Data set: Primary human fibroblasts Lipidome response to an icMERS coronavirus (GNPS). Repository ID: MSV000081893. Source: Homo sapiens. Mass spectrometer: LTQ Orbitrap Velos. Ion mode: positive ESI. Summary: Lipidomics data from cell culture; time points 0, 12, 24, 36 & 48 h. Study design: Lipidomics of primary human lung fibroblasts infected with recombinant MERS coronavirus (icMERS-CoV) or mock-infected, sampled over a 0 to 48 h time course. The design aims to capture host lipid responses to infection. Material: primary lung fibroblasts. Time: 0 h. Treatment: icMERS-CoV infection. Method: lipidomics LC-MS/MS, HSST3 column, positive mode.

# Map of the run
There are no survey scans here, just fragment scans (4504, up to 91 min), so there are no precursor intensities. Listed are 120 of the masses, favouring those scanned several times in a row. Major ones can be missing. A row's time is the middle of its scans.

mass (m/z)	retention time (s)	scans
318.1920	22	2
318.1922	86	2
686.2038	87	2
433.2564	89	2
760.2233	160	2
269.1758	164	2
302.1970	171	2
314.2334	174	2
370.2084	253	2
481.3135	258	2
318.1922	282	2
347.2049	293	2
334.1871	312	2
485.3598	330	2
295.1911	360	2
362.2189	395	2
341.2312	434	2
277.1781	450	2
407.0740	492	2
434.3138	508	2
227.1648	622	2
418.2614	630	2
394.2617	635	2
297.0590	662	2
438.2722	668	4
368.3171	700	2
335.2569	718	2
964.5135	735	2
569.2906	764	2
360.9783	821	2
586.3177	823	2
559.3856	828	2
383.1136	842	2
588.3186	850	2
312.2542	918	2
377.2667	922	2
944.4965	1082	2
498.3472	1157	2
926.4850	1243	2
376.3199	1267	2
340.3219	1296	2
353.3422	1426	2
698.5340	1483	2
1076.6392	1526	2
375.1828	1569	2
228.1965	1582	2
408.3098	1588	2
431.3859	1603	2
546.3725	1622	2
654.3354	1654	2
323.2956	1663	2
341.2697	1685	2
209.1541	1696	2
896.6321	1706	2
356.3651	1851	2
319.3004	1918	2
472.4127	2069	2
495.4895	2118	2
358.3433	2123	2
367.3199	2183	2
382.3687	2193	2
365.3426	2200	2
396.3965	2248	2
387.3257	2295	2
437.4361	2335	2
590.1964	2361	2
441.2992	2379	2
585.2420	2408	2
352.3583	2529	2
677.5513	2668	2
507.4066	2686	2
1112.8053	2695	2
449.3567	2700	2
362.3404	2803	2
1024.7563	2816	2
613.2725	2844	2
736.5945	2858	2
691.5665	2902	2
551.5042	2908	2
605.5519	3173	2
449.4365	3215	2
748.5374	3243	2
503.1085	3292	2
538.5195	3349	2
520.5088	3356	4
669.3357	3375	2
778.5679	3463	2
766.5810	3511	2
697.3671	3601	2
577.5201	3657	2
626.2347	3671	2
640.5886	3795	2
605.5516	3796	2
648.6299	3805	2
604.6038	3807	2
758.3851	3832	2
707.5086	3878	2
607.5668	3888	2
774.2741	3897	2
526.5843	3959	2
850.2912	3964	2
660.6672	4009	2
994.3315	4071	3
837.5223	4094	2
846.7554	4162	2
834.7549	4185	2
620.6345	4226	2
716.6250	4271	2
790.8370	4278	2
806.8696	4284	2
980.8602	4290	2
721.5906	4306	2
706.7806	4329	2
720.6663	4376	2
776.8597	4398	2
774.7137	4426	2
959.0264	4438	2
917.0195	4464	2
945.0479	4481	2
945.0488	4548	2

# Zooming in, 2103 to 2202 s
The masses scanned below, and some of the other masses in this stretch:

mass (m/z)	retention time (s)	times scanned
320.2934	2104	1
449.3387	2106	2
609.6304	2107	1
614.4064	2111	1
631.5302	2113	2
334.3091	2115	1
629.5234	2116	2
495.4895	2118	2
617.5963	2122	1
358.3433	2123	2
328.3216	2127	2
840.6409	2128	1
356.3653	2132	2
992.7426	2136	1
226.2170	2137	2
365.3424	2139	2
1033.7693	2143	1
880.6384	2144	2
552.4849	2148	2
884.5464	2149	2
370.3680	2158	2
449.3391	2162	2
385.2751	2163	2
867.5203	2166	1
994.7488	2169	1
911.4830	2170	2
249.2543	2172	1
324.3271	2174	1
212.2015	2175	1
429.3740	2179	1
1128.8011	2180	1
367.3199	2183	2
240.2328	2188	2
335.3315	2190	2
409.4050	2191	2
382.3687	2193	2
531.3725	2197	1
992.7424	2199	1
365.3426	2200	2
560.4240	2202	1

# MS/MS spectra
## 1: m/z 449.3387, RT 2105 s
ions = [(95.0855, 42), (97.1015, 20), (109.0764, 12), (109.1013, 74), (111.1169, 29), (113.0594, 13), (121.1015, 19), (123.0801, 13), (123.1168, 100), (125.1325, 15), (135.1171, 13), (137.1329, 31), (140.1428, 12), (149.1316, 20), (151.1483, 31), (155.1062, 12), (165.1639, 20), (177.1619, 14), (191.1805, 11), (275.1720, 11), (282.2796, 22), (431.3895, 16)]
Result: Tentative formulas, best first: C26H45N2O4+, score 0.62. Top candidate: [M+H]+ of C26H44N2O4. Under C26H45N2O4+: fragments: 282.2796 C18H36NO+, 191.1805 C14H23+, 165.1639 C12H21+, 155.1062 C9H15O2+, 151.1483 C11H19+, 140.1428 C9H18N+, 137.1329 C10H17+, 135.1171 C10H15+, 125.1325 C9H17+, 123.1168 C9H15+, 123.0801 C8H11O+, 121.1015 C9H13+, 113.0594 C6H9O2+, 111.1169 C8H15+, 109.1013 C8H13+, 109.0764 C6H9N2+, 97.1015 C7H13+, 95.0855 C7H11+. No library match.

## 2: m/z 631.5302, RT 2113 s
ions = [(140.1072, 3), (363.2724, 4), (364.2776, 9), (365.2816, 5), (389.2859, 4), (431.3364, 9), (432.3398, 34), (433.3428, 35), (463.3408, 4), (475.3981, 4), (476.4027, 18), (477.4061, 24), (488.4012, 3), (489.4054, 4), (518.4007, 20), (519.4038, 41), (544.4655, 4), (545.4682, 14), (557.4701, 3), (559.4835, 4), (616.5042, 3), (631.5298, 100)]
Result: Reads as inorganic or metal-containing ion. This scan alone may not settle the call.

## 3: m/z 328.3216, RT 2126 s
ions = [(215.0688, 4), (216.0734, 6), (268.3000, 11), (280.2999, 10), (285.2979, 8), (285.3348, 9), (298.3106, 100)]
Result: Likely formula C20H41NO2 ([M+H]+, ion C20H42NO2+).
Ranked candidates for C20H41NO2 [M+H]+: 37% NAE 18:0, CCCCCCCCCCCCCCCCCC(=O)NCCO | 3% N,N-Dimethylsphingosine, CCCCCCCCCCCCCC=CC(O)C(CO)N(C)C | 60% not listed
Peak formulas, by exact mass: 268.3000: C18H38N+ (loss of C2H4O2) | 280.2999: C19H38N+ (loss of CH4O2) | 298.3106: C19H40NO+ (loss of CH2O)

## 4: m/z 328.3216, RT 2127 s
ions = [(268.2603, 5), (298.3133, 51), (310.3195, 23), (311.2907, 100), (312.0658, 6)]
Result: The ion is C20H42NO2+.

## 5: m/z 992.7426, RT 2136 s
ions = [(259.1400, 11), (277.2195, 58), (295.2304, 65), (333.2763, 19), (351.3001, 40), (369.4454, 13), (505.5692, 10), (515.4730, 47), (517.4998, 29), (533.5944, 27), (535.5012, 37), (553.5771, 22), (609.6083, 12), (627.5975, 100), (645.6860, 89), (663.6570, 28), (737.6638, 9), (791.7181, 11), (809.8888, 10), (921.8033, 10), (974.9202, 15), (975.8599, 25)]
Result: Ion formula probably C57H102NO12+.

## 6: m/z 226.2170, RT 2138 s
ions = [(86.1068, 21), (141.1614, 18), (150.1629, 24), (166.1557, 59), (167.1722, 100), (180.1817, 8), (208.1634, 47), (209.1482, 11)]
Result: Ion formula probably C14H28NO+. This scan alone may not settle the call. Much of the strong signal is not assigned to this ion.

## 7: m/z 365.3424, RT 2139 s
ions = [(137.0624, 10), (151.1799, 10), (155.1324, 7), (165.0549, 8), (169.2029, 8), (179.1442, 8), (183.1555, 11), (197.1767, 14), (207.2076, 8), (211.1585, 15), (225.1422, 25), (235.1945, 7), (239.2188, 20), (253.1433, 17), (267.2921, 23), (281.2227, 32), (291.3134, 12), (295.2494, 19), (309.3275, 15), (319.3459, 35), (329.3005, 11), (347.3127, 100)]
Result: The ion is C24H45O2+. This scan alone may not settle the call. Much of the strong signal is not assigned to this ion.

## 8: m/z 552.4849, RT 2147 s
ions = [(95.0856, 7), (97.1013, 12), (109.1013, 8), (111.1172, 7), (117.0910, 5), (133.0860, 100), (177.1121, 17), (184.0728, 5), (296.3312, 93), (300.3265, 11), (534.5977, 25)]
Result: Ion formula probably C30H66NO7+. This spectrum alone may not be enough to confirm it.
Peak formulas, by exact mass: 95.0856: C7H11+ | 97.1013: C7H13+ | 109.1013: C8H13+ | 111.1172: C8H15+ | 117.0910: C6H13O2+ | 296.3312: C20H42N+ | 300.3265: C19H42NO+

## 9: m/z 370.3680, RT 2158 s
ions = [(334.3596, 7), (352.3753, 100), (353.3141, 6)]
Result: Ion formula probably C23H48NO2+. Another ion of the same compound would help confirm this. Much of the strong signal is not assigned to this ion.

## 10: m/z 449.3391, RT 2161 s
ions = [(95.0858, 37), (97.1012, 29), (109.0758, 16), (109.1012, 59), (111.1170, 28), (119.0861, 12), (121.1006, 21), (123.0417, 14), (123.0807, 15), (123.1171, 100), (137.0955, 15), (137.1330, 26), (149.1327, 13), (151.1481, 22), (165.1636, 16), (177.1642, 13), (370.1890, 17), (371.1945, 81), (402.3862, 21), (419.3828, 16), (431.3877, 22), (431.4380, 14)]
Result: By mass alone: 165.1636 C12H21+, 151.1481 C11H19+, 149.1327 C11H17+, 137.1330 C10H17+, 123.1171 C9H15+, 121.1006 C9H13+, 119.0861 C9H11+, 111.1170 C8H15+, 109.1012 C8H13+, 109.0758 C6H9N2+, 97.1012 C7H13+, 95.0858 C7H11+. No confident formula. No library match.

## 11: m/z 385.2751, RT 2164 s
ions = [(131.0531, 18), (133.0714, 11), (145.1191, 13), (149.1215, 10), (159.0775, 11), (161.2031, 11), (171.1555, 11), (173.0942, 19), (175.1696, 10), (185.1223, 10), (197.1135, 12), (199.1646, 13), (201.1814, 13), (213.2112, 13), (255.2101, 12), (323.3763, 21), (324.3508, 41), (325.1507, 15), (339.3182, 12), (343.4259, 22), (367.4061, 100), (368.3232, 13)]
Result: The ion is C25H37O3+. This scan alone may not settle the call. Much of the strong signal is not assigned to this ion.

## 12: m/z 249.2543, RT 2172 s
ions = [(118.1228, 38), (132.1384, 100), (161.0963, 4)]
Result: By mass alone: 132.1384 C7H18NO+, 118.1228 C6H16NO+. No confident formula. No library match.

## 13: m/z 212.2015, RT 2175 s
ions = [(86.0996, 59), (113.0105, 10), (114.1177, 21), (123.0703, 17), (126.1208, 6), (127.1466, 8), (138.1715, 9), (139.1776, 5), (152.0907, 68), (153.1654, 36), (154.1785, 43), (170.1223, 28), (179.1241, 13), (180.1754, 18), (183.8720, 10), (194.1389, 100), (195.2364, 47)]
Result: Ion formula probably C13H26NO+. This scan alone may not settle the call. Much of the strong signal is not assigned to this ion.

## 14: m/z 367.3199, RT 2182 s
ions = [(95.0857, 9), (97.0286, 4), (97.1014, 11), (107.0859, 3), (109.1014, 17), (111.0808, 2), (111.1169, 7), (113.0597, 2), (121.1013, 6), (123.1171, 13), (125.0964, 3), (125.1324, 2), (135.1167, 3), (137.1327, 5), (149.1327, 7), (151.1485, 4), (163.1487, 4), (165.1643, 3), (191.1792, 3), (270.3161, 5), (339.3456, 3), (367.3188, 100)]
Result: Precursor ion composition C23H43O3+; no structure assigned.
Peak formulas, by exact mass: 95.0857: C7H11+ | 97.0286: C5H5O2+ | 97.1014: C7H13+ | 107.0859: C8H11+ | 109.1014: C8H13+ | 111.0808: C7H11O+ | 111.1169: C8H15+ | 113.0597: C6H9O2+ | 121.1013: C9H13+ | 123.1171: C9H15+ | 125.0964: C8H13O+ | 125.1324: C9H17+ | 135.1167: C10H15+ | 137.1327: C10H17+ | 149.1327: C11H17+ | 151.1485: C11H19+ | 163.1487: C12H19+ | 165.1643: C12H21+ | 191.1792: C14H23+ | 367.3188: precursor

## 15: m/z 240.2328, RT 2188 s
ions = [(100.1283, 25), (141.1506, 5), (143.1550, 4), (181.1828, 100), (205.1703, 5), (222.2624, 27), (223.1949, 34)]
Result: Ion formula probably C15H30NO+.

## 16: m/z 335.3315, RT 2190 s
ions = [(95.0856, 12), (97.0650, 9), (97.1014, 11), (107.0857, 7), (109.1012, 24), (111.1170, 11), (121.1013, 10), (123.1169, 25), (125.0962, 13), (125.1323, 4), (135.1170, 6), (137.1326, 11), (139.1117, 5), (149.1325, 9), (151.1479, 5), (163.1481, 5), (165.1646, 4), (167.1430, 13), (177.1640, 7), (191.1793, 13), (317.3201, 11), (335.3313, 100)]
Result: The ion is C23H43O+.
Peak formulas, by exact mass: 95.0856: C7H11+ | 97.0650: C6H9O+ | 97.1014: C7H13+ | 107.0857: C8H11+ | 109.1012: C8H13+ | 111.1170: C8H15+ | 121.1013: C9H13+ | 123.1169: C9H15+ | 125.0962: C8H13O+ | 125.1323: C9H17+ | 135.1170: C10H15+ | 137.1326: C10H17+ | 139.1117: C9H15O+ | 149.1325: C11H17+ | 151.1479: C11H19+ | 163.1481: C12H19+ | 165.1646: C12H21+ | 167.1430: C11H19O+ | 177.1640: C13H21+ | 191.1793: C14H23+ | 317.3201: C23H41+ (loss of H2O) | 335.3313: precursor

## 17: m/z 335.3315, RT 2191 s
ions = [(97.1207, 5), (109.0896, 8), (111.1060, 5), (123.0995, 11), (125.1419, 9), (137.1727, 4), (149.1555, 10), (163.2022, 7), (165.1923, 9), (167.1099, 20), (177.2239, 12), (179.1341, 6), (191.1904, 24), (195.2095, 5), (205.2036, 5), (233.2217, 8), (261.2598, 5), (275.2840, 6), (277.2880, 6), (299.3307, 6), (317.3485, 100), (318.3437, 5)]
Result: The ion is C23H43O+. This scan alone may not settle the call. Much of the strong signal is not assigned to this ion.

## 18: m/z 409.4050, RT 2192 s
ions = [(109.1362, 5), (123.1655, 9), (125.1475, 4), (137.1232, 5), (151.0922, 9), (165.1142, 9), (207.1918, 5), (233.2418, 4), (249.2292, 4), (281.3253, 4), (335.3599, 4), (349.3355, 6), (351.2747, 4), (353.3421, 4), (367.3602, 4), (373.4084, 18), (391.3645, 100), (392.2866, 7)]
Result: The ion is C27H53O2+. This scan alone may not settle the call. Much of the strong signal is not assigned to this ion.

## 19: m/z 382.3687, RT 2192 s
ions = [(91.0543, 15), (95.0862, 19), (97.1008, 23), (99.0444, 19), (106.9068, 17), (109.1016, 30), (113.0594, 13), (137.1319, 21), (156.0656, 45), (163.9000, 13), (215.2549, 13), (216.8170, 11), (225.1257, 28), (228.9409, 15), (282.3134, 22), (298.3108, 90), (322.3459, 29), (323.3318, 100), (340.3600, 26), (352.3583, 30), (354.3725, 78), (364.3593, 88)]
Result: Ion formula probably C24H48NO2+. This scan alone may not settle the call.
Peak formulas, by exact mass: 91.0543: C7H7+ | 95.0862: C7H11+ | 97.1008: C7H13+ | 99.0444: C5H7O2+ | 109.1016: C8H13+ | 113.0594: C6H9O2+ | 137.1319: C10H17+ | 298.3108: C19H40NO+ (loss of C5H8O) | 322.3459: C22H44N+ (loss of C2H4O2) | 323.3318: C22H43O+ (loss of C2H5NO) | 340.3600: C22H46NO+ (loss of C2H2O) | 352.3583: C23H46NO+ (loss of CH2O) | 354.3725: C23H48NO+ (loss of CO) | 364.3593: C24H46NO+ (loss of H2O)

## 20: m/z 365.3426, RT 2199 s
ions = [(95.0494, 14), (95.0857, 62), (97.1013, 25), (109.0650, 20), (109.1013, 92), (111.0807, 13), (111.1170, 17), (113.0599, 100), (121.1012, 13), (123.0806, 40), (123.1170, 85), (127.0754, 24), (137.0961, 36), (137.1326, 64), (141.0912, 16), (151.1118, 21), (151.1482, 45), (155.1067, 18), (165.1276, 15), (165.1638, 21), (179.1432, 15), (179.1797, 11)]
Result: The ion is C24H45O2+.
Peak formulas, by exact mass: 95.0494: C6H7O+ | 95.0857: C7H11+ | 97.1013: C7H13+ | 109.0650: C7H9O+ | 109.1013: C8H13+ | 111.0807: C7H11O+ | 111.1170: C8H15+ | 113.0599: C6H9O2+ | 121.1012: C9H13+ | 123.0806: C8H11O+ | 123.1170: C9H15+ | 127.0754: C7H11O2+ | 137.0961: C9H13O+ | 137.1326: C10H17+ | 141.0912: C8H13O2+ | 151.1118: C10H15O+ | 151.1482: C11H19+ | 155.1067: C9H15O2+ | 165.1276: C11H17O+ | 165.1638: C12H21+ | 179.1432: C12H19O+ | 179.1797: C13H23+

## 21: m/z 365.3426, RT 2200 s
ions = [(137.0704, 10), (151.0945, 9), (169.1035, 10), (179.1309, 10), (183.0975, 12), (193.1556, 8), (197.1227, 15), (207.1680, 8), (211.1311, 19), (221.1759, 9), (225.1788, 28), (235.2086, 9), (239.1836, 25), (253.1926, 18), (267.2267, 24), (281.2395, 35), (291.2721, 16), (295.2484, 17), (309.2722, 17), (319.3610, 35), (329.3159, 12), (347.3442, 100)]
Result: The ion is C24H45O2+. This scan alone may not settle the call. Much of the strong signal is not assigned to this ion.

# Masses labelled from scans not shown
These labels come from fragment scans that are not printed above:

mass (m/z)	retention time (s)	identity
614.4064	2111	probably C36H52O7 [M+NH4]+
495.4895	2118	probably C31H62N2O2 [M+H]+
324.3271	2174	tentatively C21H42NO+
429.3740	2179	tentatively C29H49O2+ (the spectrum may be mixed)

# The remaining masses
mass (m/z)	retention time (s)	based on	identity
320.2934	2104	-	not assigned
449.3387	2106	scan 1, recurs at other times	not assigned (perhaps background, or a peak's tail)
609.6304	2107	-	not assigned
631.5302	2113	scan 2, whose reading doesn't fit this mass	not assigned
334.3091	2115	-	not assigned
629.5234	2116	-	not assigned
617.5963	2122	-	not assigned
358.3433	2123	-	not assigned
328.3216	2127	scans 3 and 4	probably C20H41NO2 [M+H]+
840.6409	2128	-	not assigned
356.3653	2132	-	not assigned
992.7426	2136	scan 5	tentatively C57H102NO12+
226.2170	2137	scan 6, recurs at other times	tentatively C14H28NO+ (the spectrum may be mixed) (perhaps background, or a peak's tail)
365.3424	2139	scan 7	probably C24H45O2+ (the spectrum may be mixed)
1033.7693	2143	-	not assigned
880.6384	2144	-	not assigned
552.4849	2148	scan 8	tentatively C30H66NO7+
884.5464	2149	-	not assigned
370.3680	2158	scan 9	tentatively C23H48NO2+ (the spectrum may be mixed)
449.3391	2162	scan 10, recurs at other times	not assigned (perhaps background, or a peak's tail)
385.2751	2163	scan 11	probably C25H37O3+ (the spectrum may be mixed)
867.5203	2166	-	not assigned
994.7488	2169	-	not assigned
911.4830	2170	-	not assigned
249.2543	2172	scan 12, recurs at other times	not assigned (perhaps background, or a peak's tail)
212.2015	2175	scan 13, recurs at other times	tentatively C13H26NO+ (the spectrum may be mixed) (perhaps background, or a peak's tail)
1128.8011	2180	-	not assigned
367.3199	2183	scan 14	C23H43O3+
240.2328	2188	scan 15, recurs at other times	tentatively C15H30NO+ (perhaps background, or a peak's tail)
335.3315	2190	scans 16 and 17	C23H43O+
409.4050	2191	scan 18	probably C27H53O2+ (the spectrum may be mixed)
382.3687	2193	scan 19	tentatively C24H48NO2+
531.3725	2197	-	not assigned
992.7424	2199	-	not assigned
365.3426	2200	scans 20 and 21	C24H45O2+
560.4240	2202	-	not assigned